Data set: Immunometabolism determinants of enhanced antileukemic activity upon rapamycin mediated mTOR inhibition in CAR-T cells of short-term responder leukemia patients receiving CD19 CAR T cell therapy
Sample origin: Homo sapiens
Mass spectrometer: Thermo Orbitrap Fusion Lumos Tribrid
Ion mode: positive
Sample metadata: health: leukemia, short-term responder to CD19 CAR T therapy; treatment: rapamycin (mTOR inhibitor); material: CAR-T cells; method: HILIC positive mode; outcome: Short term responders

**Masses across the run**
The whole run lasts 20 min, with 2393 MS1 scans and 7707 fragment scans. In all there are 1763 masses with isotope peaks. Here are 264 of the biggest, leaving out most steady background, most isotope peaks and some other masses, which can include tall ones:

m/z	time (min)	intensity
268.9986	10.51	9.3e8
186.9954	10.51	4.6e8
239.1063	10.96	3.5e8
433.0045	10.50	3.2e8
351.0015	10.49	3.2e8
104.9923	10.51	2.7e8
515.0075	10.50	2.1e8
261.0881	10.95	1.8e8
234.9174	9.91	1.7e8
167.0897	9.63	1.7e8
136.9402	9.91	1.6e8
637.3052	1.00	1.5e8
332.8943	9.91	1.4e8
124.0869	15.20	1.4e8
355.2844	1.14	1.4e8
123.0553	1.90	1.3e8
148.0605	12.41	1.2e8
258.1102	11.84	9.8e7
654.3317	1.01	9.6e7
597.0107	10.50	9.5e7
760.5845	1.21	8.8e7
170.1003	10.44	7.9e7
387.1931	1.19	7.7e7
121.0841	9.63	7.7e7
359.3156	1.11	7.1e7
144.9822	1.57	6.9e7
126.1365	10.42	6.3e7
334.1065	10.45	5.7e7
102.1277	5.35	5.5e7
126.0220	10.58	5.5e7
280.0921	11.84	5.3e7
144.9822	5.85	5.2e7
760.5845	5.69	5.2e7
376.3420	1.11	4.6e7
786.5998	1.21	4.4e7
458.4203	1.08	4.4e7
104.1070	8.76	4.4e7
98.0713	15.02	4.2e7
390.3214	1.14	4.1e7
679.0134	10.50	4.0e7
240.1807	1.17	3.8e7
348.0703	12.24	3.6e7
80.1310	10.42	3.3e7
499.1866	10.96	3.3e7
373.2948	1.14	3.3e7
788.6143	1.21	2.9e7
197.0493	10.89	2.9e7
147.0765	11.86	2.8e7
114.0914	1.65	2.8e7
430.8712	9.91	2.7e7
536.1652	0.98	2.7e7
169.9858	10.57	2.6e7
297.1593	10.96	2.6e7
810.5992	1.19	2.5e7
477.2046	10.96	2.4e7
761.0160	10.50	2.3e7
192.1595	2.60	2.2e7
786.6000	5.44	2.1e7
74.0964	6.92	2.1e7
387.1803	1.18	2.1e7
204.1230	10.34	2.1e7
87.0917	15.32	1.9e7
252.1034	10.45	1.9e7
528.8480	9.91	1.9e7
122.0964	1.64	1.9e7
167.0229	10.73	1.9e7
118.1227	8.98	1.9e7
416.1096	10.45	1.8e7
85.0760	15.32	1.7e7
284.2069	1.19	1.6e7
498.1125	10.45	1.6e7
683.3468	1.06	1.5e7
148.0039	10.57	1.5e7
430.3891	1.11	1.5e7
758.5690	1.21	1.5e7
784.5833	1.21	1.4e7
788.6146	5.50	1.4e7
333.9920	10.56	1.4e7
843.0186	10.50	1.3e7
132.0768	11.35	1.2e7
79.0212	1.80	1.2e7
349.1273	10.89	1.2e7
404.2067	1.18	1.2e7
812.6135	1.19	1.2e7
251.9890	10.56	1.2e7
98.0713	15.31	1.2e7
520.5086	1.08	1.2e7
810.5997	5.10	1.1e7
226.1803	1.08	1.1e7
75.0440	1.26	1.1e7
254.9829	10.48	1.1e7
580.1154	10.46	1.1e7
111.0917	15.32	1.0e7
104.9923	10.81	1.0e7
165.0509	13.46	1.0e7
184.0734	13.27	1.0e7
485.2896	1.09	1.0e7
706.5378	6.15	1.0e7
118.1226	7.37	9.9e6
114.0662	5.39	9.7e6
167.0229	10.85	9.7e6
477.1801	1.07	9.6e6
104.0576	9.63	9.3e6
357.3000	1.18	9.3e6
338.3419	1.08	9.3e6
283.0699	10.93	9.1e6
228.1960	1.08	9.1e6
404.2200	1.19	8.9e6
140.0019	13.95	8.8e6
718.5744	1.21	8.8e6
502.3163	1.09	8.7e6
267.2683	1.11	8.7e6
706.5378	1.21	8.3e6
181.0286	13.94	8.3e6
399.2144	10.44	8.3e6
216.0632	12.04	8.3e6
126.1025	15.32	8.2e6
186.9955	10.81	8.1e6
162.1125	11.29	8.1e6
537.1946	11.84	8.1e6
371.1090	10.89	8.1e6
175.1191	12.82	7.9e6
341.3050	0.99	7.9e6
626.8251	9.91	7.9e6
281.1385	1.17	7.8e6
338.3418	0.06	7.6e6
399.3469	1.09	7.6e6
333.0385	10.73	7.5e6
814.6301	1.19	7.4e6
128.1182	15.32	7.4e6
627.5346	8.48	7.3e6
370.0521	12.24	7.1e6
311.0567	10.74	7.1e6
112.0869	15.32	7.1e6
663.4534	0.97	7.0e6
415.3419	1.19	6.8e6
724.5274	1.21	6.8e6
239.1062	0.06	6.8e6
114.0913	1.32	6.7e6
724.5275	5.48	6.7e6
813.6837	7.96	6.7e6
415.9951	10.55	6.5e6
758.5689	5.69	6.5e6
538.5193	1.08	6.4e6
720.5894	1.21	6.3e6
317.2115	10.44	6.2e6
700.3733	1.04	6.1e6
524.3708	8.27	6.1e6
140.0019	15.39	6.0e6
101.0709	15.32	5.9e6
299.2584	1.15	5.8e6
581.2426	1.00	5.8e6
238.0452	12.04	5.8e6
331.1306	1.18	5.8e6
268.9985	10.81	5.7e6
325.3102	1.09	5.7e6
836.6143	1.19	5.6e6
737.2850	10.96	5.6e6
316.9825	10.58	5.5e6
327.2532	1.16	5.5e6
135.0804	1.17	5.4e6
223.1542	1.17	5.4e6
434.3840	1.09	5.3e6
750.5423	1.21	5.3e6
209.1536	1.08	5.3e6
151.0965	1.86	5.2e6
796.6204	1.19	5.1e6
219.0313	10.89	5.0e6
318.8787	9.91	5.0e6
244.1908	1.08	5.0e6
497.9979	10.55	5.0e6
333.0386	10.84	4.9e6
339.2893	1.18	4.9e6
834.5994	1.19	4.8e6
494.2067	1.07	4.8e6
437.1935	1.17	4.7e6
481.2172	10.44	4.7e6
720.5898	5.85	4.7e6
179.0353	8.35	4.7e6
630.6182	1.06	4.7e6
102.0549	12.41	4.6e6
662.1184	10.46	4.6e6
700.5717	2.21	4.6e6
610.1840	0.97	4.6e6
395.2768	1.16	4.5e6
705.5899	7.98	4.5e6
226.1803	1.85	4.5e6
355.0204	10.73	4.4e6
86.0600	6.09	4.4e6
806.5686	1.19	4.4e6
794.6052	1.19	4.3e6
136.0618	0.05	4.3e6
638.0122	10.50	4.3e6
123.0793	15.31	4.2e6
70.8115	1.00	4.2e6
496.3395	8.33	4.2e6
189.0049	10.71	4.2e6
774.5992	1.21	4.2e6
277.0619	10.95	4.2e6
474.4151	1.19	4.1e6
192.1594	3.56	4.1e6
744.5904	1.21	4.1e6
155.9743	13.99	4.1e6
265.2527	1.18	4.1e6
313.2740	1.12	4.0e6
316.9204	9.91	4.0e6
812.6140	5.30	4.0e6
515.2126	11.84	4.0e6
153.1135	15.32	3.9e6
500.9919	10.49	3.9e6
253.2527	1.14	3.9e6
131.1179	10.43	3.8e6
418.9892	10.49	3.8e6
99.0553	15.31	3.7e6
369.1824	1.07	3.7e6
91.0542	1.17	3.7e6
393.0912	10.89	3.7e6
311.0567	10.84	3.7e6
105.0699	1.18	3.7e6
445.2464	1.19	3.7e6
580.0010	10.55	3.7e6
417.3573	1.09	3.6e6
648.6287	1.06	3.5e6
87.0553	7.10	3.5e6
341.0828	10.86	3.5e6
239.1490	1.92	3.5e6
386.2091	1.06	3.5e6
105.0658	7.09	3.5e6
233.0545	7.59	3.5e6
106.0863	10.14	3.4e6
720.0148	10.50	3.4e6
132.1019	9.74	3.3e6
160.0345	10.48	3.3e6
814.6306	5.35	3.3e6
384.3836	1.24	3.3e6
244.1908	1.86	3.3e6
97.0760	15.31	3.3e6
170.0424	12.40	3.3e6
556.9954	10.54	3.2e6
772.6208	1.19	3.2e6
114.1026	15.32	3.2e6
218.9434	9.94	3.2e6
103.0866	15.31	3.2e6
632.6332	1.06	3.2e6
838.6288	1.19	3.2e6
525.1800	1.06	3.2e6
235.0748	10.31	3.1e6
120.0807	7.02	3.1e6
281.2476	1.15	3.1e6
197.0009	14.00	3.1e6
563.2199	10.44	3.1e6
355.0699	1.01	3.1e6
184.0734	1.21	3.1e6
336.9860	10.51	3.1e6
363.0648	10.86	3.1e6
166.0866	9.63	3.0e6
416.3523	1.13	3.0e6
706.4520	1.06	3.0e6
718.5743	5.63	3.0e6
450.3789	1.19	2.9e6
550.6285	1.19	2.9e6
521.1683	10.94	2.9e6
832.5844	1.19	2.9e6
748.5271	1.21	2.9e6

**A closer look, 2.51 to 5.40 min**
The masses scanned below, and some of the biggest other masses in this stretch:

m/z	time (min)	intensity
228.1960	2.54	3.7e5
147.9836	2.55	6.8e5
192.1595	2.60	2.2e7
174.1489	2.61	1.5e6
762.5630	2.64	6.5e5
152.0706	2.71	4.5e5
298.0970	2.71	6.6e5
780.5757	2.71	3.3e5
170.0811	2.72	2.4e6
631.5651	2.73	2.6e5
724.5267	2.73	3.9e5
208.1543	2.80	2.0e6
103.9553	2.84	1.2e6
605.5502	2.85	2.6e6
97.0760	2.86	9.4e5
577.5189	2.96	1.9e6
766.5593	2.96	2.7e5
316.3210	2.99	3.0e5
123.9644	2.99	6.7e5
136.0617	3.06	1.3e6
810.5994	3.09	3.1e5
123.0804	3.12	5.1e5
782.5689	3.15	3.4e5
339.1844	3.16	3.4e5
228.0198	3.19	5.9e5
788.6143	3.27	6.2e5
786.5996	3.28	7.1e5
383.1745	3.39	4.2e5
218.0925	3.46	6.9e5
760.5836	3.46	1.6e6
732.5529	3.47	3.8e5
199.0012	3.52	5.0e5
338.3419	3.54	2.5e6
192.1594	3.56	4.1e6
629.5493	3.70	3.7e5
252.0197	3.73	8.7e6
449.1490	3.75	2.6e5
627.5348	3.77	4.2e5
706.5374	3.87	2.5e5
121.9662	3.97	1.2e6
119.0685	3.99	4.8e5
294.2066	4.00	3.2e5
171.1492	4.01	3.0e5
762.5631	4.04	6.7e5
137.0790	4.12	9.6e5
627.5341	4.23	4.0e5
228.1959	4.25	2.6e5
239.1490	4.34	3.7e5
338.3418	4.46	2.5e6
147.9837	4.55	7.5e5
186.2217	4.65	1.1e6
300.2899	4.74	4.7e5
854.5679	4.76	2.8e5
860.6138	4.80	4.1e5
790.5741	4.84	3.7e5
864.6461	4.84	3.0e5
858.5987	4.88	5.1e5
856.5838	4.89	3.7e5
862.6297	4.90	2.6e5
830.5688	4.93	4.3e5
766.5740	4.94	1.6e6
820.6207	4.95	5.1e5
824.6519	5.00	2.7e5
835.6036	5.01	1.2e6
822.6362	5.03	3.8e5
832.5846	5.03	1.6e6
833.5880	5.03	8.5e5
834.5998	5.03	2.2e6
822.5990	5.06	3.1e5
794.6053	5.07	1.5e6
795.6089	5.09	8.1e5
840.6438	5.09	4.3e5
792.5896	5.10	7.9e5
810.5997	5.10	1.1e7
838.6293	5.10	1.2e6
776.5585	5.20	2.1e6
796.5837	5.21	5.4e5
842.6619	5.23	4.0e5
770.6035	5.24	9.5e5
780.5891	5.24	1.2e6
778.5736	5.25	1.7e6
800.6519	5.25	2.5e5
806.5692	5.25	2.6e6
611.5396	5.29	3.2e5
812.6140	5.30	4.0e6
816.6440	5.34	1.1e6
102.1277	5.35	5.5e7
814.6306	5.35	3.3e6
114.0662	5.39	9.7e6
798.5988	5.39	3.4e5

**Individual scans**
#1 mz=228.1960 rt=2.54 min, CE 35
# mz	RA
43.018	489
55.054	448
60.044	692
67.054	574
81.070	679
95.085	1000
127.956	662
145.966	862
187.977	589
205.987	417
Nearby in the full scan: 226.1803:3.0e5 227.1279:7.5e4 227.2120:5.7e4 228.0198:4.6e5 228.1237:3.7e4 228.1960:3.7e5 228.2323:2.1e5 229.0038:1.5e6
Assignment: Tentative composition C13H26NO2+. The spectrum may be mixed.
Peak assignments:
- 43.018 C2H3O+
- 55.054 C4H7+
- 60.044 C2H6NO+
- 67.054 C5H7+
- 81.070 C6H9+
- 95.085 C7H11+

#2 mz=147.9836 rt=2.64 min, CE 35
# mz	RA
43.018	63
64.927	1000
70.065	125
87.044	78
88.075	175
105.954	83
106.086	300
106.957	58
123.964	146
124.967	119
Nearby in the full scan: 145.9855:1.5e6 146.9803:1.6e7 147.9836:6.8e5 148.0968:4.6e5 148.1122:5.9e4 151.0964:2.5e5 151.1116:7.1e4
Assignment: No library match. Formula: undetermined.

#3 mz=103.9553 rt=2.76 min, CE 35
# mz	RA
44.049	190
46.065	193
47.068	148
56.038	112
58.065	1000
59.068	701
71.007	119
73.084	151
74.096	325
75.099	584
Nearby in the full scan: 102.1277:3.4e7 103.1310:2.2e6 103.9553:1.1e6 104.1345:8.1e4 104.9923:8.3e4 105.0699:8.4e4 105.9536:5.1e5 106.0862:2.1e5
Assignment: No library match. Formula: undetermined.

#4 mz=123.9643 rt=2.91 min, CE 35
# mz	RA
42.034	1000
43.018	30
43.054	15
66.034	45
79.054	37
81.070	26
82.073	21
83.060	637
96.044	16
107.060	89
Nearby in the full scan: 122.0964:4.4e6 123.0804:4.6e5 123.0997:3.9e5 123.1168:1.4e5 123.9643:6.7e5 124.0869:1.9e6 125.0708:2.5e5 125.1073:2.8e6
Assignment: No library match. Formula: undetermined. The spectrum may be mixed.

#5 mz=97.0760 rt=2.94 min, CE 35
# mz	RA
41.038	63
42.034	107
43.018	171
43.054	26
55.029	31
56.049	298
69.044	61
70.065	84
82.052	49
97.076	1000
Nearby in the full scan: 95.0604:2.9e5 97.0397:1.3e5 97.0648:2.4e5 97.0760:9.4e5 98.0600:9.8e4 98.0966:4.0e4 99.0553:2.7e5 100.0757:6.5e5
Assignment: Ion formula C5H9N2+; adduct and structure open.
Peak assignments:
- 41.038 C3H5+ (loss of C2H4N2)
- 42.034 C2H4N+ (loss of C3H5N)
- 43.054 C3H7+ (loss of C2H2N2)
- 55.029 C2H3N2+ (loss of C3H6)
- 56.049 C3H6N+ (loss of C2H3N)
- 69.044 C3H5N2+ (loss of C2H4)
- 70.065 C4H8N+ (loss of HCN)
- 97.076 C5H9N2+ (precursor)

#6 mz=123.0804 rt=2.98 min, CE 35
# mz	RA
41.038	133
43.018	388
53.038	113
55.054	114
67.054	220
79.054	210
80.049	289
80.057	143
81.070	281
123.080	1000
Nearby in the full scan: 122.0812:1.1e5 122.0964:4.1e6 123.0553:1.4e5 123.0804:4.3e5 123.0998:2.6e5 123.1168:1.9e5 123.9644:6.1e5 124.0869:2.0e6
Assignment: Likely formula C8H10O ([M+H]+, ion C8H11O+).
Structure candidates for C8H10O [M+H]+, most likely first:
- 1-Phenylethanol, CC(O)c1ccccc1 (0.05)
- 2,6-Xylenol, Cc1cccc(C)c1O (0.04)
- 2,3-dimethylphenol, Cc1cccc(O)c1C (0.04)
- 3,4-Xylenol, Cc1ccc(O)cc1C (0.03)
- not listed (0.84)
Peak assignments:
- 41.038 C3H5+ (loss of C5H6O)
- 43.018 C2H3O+ (loss of C6H8)
- 53.038 C4H5+ (loss of C4H6O)
- 55.054 C4H7+ (loss of C4H4O)
- 67.054 C5H7+ (loss of C3H4O)
- 79.054 C6H7+ (loss of C2H4O)
- 81.070 C6H9+ (loss of C2H2O)
- 123.080 C8H11O+ (precursor)

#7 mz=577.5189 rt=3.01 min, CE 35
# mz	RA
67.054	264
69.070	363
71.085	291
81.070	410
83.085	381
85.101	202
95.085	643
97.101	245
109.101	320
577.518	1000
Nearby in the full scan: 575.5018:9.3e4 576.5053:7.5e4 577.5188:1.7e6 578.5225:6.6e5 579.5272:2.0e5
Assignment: Tentative composition C37H69O4+.
Peak assignments:
- 67.054 C5H7+
- 69.070 C5H9+
- 71.085 C5H11+
- 81.070 C6H9+
- 83.085 C6H11+
- 85.101 C6H13+
- 95.085 C7H11+
- 97.101 C7H13+
- 109.101 C8H13+
- 577.518 C37H69O4+ (precursor)

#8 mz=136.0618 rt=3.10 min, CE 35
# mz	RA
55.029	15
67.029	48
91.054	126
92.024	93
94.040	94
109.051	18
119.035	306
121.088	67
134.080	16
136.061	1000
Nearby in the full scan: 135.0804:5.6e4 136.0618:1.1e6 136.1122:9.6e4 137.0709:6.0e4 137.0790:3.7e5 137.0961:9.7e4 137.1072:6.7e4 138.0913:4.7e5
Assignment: Ion formula C5H6N5+; adduct and structure open. Likely class: Imidazopyrimidines.
Peak assignments:
- 55.029 C2H3N2+ (loss of C3H3N3)
- 67.029 C3H3N2+ (loss of C2H3N3)
- 92.024 C4H2N3+ (loss of CH4N2)
- 94.040 C4H4N3+ (loss of CH2N2)
- 109.051 C4H5N4+ (loss of HCN)
- 119.035 C5H3N4+ (loss of NH3)
- 136.061 C5H6N5+ (precursor)

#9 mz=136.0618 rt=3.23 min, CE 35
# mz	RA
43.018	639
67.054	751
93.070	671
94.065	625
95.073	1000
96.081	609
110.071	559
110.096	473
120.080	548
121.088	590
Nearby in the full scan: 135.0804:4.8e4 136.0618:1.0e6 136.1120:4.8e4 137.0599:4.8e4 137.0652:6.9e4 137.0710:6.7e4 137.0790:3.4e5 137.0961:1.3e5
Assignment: Tentative composition C5H6N5+. This scan alone may not settle the call. Much of the strong signal is not assigned to this ion.

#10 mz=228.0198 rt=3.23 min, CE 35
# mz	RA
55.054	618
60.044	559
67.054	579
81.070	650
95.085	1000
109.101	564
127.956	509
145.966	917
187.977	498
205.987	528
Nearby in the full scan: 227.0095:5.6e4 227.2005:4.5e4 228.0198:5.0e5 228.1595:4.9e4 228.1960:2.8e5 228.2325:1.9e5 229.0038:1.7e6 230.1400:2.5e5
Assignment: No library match. Formula: undetermined. The spectrum may be mixed.

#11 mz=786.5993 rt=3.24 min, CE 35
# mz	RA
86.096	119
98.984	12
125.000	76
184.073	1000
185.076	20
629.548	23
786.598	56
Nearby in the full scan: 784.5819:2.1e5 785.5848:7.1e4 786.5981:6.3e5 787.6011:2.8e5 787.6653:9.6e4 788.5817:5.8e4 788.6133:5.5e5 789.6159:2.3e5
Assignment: [M+H]+ of PC 36:2, C44H84NO8P (rule-based lipid annotation).
Peak assignments:
- 86.096 C5H12N+
- 125.000 C2H6O4P+
- 184.073 C5H15NO4P+
- 786.598 C44H85NO8P+ (precursor)

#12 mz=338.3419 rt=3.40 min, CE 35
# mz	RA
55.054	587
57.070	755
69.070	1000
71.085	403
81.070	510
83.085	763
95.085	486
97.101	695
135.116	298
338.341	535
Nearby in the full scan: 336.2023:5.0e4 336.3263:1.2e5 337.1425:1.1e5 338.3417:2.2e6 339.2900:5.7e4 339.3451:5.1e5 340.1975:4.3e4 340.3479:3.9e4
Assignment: Likely formula C22H43NO ([M+H]+, ion C22H44NO+). Likely class: Fatty Acyls.
Peak assignments:
- 55.054 C4H7+
- 57.070 C4H9+
- 69.070 C5H9+
- 71.085 C5H11+
- 81.070 C6H9+
- 83.085 C6H11+
- 95.085 C7H11+
- 97.101 C7H13+
- 135.116 C10H15+
- 338.341 C22H44NO+ (precursor)

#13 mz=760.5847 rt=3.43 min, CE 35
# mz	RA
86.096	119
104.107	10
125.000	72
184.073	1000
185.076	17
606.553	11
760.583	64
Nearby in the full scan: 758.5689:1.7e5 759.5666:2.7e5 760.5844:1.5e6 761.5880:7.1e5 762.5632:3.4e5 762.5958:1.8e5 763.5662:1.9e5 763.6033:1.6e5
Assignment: phosphatidylcholine; PC 34:1; C42H82NO8P; [M+H]+.
Peak assignments:
- 86.096 C5H12N+
- 125.000 C2H6O4P+
- 184.073 C5H15NO4P+
- 760.583 C42H83NO8P+ (precursor)

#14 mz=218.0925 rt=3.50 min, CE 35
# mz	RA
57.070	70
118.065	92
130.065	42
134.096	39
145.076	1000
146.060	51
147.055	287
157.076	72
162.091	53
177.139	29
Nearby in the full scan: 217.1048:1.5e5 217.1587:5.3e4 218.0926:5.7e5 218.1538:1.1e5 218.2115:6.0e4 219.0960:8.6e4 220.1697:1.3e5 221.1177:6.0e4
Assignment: Likely formula C11H11N3O2 ([M+H]+, ion C11H12N3O2+).
Peak assignments:
- 118.065 C8H8N+
- 130.065 C9H8N+ (loss of C2H4N2O2)
- 145.076 C9H9N2+ (loss of C2H3NO2)
- 146.060 C9H8NO+ (loss of C2H4N2O)
- 147.055 C8H7N2O+ (loss of C3H5NO)
- 157.076 C10H9N2+ (loss of CH3NO2)
- 162.091 C10H12NO+ (loss of CN2O)

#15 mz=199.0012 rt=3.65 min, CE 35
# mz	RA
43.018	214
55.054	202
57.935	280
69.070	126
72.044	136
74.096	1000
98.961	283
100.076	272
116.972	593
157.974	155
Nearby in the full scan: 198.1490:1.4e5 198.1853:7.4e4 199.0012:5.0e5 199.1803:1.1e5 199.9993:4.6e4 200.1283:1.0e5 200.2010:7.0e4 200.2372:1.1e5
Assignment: Likely nickel adduct ion: NiC6H9N2O2+.

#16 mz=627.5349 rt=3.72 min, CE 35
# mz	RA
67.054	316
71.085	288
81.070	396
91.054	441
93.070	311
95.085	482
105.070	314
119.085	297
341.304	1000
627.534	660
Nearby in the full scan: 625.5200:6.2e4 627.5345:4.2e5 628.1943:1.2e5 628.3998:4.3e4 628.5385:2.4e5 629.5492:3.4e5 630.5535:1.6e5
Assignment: Likely formula C41H72O5 ([M+H-H2O]+, ion C41H71O4+). Likely class: Glycerolipids.
Peak assignments:
- 67.054 C5H7+
- 71.085 C5H11+
- 81.070 C6H9+
- 91.054 C7H7+
- 93.070 C7H9+
- 95.085 C7H11+
- 105.070 C8H9+
- 119.085 C9H11+
- 341.304 C21H41O3+
- 627.534 C41H71O4+ (precursor)

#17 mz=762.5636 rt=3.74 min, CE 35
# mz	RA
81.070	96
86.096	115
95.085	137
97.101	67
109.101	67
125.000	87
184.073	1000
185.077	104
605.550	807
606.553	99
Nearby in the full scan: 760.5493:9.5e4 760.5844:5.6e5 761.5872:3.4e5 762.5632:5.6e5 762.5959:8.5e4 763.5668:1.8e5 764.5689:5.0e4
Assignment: Tentatively the lipid PS O-35:1 (C41H80NO9P, [M+H]+).
Peak assignments:
- 81.070 C6H9+
- 86.096 C5H12N+
- 95.085 C7H11+
- 97.101 C7H13+
- 109.101 C8H13+
- 125.000 C2H6O4P+
- 184.073 C5H15NO4P+
- 605.550 C39H73O4+

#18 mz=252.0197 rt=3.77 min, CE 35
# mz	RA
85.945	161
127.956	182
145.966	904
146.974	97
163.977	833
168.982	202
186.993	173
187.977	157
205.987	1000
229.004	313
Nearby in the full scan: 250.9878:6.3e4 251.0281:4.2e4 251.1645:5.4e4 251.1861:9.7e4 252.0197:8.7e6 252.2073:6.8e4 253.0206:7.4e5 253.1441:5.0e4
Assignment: Reads as inorganic or metal-containing ion.

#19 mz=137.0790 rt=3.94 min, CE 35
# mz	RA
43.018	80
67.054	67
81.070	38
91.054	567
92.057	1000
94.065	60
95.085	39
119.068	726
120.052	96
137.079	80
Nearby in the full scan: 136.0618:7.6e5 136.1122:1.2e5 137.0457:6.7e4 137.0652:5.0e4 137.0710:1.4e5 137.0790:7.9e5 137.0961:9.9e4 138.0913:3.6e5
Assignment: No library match. Formula: undetermined. Precursor loses H2O to 119.068, CH3NO to 92.057.

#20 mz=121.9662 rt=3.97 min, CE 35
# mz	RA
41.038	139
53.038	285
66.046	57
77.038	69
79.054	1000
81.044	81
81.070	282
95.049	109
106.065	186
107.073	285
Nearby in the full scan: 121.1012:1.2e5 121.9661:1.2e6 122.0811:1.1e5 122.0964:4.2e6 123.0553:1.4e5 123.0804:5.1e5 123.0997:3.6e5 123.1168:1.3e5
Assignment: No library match. Formula: undetermined. The spectrum may be mixed.

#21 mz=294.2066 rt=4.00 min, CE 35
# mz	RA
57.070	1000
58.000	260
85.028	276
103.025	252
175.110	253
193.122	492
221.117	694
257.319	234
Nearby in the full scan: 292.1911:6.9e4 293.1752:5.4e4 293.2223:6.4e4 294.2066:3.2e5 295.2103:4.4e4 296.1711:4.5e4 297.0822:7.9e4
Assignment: Ion formula C17H28NO3+; adduct and structure open.
Peak assignments:
- 57.070 C4H9+
- 85.028 C4H5O2+
- 193.122 C12H17O2+
- 221.117 C13H17O3+ (loss of C4H11N)

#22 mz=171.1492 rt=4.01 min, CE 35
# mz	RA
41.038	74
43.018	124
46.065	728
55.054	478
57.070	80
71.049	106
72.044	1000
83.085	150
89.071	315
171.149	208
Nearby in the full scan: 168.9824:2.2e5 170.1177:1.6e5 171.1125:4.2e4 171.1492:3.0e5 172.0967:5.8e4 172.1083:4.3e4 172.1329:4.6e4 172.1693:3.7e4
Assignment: 3-Cyclohexyl-1,1-dimethylurea, CN(C)C(=O)NC1CCCCC1 or a close isomer (C9H18N2O, [M+H]+). Likely class: Organic carbonic acids and derivatives.
Structure candidates for C9H18N2O [M+H]+, most likely first:
- 3-Cyclohexyl-1,1-dimethylurea, CN(C)C(=O)NC1CCCCC1 (0.46)
- not listed (0.54)
Peak assignments:
- 41.038 C3H5+
- 43.018 C2H3O+
- 46.065 C2H8N+
- 55.054 C4H7+
- 57.070 C4H9+
- 71.049 C4H7O+
- 72.044 C3H6NO+ (loss of C6H13N)
- 83.085 C6H11+ (loss of C3H8N2O)
- 89.071 C3H9N2O+ (loss of C6H10)
- 171.149 C9H19N2O+ (precursor)

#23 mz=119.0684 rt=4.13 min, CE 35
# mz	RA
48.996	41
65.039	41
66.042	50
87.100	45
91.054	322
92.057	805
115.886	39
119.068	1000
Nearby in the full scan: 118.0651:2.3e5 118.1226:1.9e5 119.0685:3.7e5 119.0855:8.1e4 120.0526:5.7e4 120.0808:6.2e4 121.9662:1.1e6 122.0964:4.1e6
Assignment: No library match. Formula: undetermined. Precursor loses HCN to 92.057.

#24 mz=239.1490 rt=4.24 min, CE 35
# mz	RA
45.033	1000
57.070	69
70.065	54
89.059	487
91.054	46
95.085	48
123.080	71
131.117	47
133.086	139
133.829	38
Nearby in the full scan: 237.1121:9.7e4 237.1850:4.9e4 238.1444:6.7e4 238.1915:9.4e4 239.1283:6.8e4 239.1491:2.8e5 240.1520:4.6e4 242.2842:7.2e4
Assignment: [M+H]+ of C10H22O6; probably pentaethylene glycol, OCCOCCOCCOCCOCCO or a near isomer. Likely class: Organooxygen compounds.
Structure candidates for C10H22O6 [M+H]+, most likely first:
- pentaethylene glycol, OCCOCCOCCOCCOCCO (0.32)
- not listed (0.68)
Peak assignments:
- 45.033 C2H5O+
- 57.070 C4H9+
- 89.059 C4H9O2+
- 91.054 C7H7+
- 95.085 C7H11+
- 123.080 C8H11O+
- 133.086 C6H13O3+

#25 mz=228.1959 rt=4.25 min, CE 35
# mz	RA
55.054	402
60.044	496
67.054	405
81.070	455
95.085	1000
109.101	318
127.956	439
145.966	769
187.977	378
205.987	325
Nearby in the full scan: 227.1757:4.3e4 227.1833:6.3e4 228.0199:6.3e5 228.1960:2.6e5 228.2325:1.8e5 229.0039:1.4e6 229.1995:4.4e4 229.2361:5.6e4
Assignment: Tentative composition C13H26NO2+. The spectrum may be mixed.
Peak assignments:
- 55.054 C4H7+
- 60.044 C2H6NO+
- 67.054 C5H7+
- 81.070 C6H9+
- 95.085 C7H11+
- 109.101 C8H13+

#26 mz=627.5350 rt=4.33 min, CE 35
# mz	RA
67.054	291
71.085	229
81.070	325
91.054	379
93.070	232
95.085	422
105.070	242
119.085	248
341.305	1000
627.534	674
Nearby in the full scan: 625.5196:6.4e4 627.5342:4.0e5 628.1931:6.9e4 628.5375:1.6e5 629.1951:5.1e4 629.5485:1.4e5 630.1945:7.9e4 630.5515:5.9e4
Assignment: Likely formula C41H72O5 ([M+H-H2O]+, ion C41H71O4+). Likely class: Glycerolipids.
Peak assignments:
- 67.054 C5H7+
- 71.085 C5H11+
- 81.070 C6H9+
- 91.054 C7H7+
- 93.070 C7H9+
- 95.085 C7H11+
- 105.070 C8H9+
- 119.085 C9H11+
- 341.305 C21H41O3+
- 627.534 C41H71O4+ (precursor)

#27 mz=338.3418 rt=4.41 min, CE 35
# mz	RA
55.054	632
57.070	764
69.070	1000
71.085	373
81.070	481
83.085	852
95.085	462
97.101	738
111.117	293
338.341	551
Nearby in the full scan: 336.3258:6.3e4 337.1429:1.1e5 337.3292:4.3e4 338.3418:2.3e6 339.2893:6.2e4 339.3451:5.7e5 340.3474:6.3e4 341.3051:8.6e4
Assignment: Likely formula C22H43NO ([M+H]+, ion C22H44NO+). Likely class: Fatty Acyls.
Peak assignments:
- 55.054 C4H7+
- 57.070 C4H9+
- 69.070 C5H9+
- 71.085 C5H11+
- 81.070 C6H9+
- 83.085 C6H11+
- 95.085 C7H11+
- 97.101 C7H13+
- 111.117 C8H15+
- 338.341 C22H44NO+ (precursor)

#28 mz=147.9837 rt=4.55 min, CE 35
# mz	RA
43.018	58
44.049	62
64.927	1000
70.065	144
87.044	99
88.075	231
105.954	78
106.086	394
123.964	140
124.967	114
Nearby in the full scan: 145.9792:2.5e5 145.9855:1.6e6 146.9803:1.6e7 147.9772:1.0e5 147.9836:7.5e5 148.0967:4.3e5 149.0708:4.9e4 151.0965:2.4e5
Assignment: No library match. Formula: undetermined.

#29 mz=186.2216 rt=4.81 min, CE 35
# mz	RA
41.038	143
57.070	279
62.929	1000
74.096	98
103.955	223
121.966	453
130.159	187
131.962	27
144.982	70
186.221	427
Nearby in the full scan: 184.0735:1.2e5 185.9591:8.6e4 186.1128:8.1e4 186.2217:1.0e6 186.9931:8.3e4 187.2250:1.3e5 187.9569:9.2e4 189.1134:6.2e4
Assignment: Ion formula C12H28N+; adduct and structure open. Much of the strong signal is not assigned to this ion.

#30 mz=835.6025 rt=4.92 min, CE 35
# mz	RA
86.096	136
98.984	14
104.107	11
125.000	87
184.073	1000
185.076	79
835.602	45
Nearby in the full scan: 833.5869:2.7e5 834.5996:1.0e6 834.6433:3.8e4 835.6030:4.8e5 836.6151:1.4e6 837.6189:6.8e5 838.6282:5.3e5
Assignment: Likely the lipid PC 40:6 (C48H84NO8P, [M+H]+). What was isolated is the M+1 isotope of that ion.

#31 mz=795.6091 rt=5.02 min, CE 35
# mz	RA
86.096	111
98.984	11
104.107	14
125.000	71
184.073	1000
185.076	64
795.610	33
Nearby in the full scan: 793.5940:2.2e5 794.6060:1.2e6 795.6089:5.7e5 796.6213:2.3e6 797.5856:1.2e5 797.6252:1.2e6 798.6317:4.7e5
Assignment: Likely the lipid PC O-38:5 (C46H84NO7P, [M+H]+). What was isolated is the M+1 isotope of that ion.

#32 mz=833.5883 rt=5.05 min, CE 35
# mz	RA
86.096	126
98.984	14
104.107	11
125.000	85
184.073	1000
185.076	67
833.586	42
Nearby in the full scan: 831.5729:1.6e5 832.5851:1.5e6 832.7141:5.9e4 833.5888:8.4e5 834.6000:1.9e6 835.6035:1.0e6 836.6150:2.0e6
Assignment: Lipid PC 40:7 (C48H82NO8P, [M+H]+); chains and positions are not fixed. What was isolated is the M+1 isotope of that ion.

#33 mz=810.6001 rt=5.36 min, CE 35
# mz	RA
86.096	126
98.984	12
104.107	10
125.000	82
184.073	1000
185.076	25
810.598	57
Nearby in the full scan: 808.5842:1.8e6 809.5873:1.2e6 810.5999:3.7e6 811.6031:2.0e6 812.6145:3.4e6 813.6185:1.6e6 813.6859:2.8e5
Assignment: Likely formula C46H84NO8P ([M+H]+, ion C46H85NO8P+). Likely class: Glycerophospholipids.
Peak assignments:
- 86.096 C5H12N+
- 125.000 C2H6O4P+
- 184.073 C5H15NO4P+
- 810.598 C46H85NO8P+ (precursor)

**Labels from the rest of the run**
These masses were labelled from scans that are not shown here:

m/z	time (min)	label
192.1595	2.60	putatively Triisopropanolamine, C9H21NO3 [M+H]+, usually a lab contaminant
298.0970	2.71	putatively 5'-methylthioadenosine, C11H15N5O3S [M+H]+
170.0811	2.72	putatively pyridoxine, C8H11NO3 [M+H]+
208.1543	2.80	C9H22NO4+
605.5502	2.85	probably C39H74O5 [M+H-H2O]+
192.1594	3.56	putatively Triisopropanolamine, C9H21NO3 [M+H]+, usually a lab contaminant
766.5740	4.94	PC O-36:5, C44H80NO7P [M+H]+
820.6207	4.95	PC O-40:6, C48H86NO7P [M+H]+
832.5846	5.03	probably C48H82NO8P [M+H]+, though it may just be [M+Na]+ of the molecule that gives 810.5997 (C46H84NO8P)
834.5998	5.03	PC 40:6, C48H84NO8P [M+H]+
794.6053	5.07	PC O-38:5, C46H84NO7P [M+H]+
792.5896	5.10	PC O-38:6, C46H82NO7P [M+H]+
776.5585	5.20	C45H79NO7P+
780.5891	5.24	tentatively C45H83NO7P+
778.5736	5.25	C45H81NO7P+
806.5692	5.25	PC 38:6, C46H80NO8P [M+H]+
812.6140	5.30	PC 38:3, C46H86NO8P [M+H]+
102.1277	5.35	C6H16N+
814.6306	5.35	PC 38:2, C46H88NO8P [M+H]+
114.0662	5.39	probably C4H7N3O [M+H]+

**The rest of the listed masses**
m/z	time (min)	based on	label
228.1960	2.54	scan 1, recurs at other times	tentatively C13H26NO2+ (the spectrum may be mixed) (perhaps background, or a peak's tail)
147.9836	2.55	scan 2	unknown
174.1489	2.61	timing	probably [M+H-H2O]+ of the molecule that gives 192.1595 (putatively Triisopropanolamine), usually a lab contaminant
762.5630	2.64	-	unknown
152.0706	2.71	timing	probably [M+H-H2O]+ of the molecule that gives 170.0811 (putatively pyridoxine)
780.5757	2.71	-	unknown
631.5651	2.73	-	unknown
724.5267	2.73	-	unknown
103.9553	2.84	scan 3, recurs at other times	unknown (perhaps background, or a peak's tail)
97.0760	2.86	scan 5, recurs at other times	C5H9N2+ (perhaps background, or a peak's tail)
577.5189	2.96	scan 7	tentatively C37H69O4+
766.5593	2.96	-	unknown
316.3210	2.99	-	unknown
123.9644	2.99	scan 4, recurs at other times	unknown (perhaps background, or a peak's tail)
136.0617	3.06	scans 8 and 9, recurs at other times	C5H6N5+ (perhaps background, or a peak's tail)
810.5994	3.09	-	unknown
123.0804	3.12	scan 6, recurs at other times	probably C8H10O [M+H]+ (perhaps background, or a peak's tail)
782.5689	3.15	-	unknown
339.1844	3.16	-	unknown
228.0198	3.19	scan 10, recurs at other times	unknown (perhaps background, or a peak's tail)
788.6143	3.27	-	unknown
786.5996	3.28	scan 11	PC 36:2, C44H84NO8P [M+H]+
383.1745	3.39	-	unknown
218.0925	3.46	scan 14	probably C11H11N3O2 [M+H]+
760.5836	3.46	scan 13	PC 34:1, C42H82NO8P [M+H]+
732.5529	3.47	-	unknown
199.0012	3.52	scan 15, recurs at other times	probably a nickel adduct ion (perhaps background, or a peak's tail)
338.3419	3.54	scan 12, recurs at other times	probably C22H43NO [M+H]+ (perhaps background, or a peak's tail)
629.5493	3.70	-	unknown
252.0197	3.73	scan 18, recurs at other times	probably an inorganic or metal-containing ion (perhaps background, or a peak's tail)
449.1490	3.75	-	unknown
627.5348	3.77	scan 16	probably C41H72O5 [M+H-H2O]+
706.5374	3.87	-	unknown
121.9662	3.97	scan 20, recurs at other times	unknown (perhaps background, or a peak's tail)
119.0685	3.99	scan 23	unknown
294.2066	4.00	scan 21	C17H28NO3+
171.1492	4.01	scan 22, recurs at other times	3-Cyclohexyl-1,1-dimethylurea or an isomer, C9H18N2O [M+H]+ (perhaps background, or a peak's tail)
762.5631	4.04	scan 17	tentatively PS O-35:1, C41H80NO9P [M+H]+
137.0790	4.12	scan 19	unknown
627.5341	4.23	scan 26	probably C41H72O5 [M+H-H2O]+
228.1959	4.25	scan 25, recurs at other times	tentatively C13H26NO2+ (the spectrum may be mixed) (perhaps background, or a peak's tail)
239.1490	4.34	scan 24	likely pentaethylene glycol or an isomer, C10H22O6 [M+H]+, usually a lab contaminant
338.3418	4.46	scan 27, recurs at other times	probably C22H43NO [M+H]+ (perhaps background, or a peak's tail)
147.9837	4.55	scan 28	unknown
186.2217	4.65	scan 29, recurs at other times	probably C12H28N+ (the spectrum may be mixed) (perhaps background, or a peak's tail)
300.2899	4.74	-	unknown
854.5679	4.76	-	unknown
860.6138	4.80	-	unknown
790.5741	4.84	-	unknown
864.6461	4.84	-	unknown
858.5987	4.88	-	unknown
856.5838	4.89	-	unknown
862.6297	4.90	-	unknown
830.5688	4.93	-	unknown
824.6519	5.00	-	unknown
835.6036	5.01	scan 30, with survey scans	probably an isotope peak of 834.5998
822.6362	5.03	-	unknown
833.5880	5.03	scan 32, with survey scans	probably an isotope peak of 832.5846
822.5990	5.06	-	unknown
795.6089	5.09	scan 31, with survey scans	probably an isotope peak of 794.6053
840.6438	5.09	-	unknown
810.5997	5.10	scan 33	probably C46H84NO8P [M+H]+
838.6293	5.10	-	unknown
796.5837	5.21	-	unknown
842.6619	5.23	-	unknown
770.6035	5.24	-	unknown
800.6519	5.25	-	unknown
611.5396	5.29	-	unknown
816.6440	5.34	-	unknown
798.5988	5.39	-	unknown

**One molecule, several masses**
- At 2.60 min, 2 masses probably come from one molecule, putatively Triisopropanolamine (C9H21NO3), usually a lab contaminant: 192.1595 [M+H]+ and 174.1489 [M+H-H2O]+.
- At 2.72 min, 2 masses probably come from one molecule, putatively pyridoxine (C8H11NO3): 170.0811 [M+H]+ and 152.0706 [M+H-H2O]+.